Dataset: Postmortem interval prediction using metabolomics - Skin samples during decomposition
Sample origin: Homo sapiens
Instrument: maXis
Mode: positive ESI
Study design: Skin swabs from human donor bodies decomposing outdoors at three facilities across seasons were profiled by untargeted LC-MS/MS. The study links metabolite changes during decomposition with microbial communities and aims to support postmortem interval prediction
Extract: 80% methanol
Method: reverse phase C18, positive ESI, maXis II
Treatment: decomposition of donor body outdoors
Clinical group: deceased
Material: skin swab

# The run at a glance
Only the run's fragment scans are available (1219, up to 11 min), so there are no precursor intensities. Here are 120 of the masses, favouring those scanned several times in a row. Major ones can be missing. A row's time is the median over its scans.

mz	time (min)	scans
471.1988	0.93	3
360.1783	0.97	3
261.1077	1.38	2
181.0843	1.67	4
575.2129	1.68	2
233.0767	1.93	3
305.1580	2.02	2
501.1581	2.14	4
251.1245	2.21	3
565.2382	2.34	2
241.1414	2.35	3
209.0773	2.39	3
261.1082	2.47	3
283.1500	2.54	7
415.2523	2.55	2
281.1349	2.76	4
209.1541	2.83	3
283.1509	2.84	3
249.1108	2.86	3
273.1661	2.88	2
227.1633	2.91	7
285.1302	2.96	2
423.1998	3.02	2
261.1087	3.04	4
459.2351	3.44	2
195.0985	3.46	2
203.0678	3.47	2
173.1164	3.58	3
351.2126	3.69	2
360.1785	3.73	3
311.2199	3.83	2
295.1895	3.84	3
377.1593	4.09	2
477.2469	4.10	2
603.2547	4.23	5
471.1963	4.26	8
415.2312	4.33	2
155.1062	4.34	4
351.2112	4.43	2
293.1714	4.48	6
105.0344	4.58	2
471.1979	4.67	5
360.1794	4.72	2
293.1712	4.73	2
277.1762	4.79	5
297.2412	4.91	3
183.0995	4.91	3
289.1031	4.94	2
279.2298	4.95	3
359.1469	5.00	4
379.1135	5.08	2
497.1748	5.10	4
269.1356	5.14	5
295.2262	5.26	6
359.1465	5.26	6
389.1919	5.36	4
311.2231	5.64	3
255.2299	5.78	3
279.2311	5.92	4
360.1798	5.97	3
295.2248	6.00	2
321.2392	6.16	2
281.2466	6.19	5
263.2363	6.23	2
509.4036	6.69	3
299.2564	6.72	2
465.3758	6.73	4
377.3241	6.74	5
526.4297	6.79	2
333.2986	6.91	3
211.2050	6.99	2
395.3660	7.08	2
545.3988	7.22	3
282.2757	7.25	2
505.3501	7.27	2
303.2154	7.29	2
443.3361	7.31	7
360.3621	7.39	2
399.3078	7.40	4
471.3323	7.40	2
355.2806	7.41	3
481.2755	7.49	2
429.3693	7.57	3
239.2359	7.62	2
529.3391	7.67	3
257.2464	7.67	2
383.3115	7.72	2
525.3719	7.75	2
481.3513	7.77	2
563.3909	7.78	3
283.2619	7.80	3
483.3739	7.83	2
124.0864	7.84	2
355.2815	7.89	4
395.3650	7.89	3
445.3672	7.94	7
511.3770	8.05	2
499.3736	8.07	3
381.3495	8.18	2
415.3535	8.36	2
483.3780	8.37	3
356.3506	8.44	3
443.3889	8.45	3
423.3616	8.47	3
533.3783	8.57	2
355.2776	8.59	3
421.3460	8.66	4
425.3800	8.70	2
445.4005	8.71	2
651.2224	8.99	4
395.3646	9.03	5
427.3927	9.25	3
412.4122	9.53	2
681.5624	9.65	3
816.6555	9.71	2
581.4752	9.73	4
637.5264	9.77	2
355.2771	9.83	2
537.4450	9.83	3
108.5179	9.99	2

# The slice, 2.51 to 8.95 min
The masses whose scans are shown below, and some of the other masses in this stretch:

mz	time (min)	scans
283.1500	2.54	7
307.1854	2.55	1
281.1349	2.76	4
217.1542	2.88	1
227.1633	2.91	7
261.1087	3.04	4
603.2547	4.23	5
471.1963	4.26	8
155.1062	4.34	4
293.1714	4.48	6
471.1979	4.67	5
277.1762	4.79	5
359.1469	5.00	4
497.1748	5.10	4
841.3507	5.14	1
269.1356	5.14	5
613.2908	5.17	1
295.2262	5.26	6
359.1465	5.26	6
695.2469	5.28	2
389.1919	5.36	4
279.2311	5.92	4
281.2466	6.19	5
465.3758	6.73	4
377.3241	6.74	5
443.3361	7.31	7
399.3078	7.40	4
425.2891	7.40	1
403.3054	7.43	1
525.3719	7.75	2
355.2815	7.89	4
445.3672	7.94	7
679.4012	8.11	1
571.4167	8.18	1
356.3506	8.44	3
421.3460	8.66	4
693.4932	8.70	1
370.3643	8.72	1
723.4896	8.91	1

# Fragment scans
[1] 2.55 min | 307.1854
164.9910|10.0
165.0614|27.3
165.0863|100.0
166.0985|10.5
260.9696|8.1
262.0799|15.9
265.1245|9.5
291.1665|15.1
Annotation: Tentative formulas, best first: C13H27N2O6+, score 0.23.

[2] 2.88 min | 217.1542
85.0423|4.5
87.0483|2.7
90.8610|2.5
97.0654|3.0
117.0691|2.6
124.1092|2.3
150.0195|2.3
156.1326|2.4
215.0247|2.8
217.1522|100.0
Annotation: No confident match or formula.

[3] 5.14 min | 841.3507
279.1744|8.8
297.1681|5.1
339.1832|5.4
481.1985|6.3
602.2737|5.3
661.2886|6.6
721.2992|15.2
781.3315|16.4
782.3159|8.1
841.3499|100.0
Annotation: Mass differences fit C2H4O2 to 781.3315, C6H12O6 to 661.2886.

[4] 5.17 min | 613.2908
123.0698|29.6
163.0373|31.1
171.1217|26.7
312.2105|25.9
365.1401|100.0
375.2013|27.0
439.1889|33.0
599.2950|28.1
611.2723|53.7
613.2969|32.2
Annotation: No annotation.

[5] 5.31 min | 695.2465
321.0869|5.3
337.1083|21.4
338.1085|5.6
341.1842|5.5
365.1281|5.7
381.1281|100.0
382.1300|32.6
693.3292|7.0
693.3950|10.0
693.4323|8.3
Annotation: Tentative formulas, best first: C28H43N2O18+, score 0.09.

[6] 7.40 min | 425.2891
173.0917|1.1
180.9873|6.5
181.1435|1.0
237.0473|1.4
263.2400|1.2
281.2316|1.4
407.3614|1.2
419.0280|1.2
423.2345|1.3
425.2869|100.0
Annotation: Ion formula probably C22H42NaO6+. Another ion of the same compound would help confirm this.

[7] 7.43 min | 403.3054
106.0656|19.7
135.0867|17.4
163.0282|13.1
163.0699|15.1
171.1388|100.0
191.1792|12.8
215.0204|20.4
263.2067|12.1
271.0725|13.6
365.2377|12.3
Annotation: Tentatively Triethylene glycol bis(2-ethylhexanoate), CCCCC(CC)C(=O)OCCOCCOCCOC(=O)C(CC)CCCC (C22H42O6, [M+H]+).

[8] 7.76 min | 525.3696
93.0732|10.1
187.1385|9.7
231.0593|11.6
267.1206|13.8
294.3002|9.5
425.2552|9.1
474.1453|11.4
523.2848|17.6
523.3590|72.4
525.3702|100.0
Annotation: Unknown.

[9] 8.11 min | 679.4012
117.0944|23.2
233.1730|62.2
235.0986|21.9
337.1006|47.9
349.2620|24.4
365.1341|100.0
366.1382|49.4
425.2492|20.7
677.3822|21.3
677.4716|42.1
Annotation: Tentative formulas, best first: C35H60NaO11+, score 0.13.

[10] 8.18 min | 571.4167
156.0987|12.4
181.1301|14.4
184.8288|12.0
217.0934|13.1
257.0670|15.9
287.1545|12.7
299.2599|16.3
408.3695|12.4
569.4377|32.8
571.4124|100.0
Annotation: Composition C30H60NaO8+; not identified further. Another ion of the same compound would help confirm this.

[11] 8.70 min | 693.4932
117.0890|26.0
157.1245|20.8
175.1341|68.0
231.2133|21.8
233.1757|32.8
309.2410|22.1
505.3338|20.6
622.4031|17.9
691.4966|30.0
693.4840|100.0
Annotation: Unknown.

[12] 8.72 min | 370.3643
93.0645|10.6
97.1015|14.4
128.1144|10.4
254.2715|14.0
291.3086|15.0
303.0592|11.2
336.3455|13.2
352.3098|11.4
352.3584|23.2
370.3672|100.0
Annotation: Ion formula probably C23H48NO2+. This scan alone may not settle the call.

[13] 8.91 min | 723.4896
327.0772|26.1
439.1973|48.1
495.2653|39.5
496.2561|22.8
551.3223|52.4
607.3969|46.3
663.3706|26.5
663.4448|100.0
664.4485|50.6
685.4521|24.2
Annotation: Ion formula probably C39H73NaO8P+. Another ion of the same compound would help confirm this. Some main peaks are unassigned, so the spectrum may be mixed.

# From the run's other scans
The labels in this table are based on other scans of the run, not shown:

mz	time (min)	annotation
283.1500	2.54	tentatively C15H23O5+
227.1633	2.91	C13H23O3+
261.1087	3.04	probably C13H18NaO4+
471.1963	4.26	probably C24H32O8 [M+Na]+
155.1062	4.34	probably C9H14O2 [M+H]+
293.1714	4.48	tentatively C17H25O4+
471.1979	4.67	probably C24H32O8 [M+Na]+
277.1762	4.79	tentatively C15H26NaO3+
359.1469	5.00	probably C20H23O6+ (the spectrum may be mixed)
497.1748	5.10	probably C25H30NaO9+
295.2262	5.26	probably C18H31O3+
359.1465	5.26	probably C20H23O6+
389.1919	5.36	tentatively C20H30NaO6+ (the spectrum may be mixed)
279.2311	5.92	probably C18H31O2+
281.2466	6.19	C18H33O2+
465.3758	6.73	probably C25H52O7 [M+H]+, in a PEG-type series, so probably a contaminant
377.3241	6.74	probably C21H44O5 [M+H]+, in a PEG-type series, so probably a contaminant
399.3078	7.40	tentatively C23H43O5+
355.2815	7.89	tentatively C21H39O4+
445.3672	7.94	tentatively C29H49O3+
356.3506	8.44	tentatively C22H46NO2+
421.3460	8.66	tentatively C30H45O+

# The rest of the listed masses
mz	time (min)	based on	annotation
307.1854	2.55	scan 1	unknown
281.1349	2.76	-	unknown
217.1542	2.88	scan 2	unknown
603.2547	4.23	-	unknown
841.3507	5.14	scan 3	unknown
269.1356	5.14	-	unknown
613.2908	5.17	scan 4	unknown
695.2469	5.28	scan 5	unknown
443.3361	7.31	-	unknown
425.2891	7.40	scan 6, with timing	probably [M+Na]+ of the molecule that gives 403.3054 (tentatively Triethylene glycol bis(2-ethylhexanoate)), usually a lab contaminant
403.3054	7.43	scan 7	tentatively Triethylene glycol bis(2-ethylhexanoate), C22H42O6 [M+H]+, usually a lab contaminant
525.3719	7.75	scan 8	unknown
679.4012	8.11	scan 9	unknown
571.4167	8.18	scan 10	probably C30H60NaO8+
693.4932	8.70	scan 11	unknown
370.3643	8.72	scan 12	tentatively C23H48NO2+
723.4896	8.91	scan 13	tentatively C39H73NaO8P+ (the spectrum may be mixed)

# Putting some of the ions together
- At 7.43 min, 2 masses probably come from one molecule, tentatively Triethylene glycol bis(2-ethylhexanoate) (C22H42O6), usually a lab contaminant: 403.3054 [M+H]+ and 425.2891 [M+Na]+.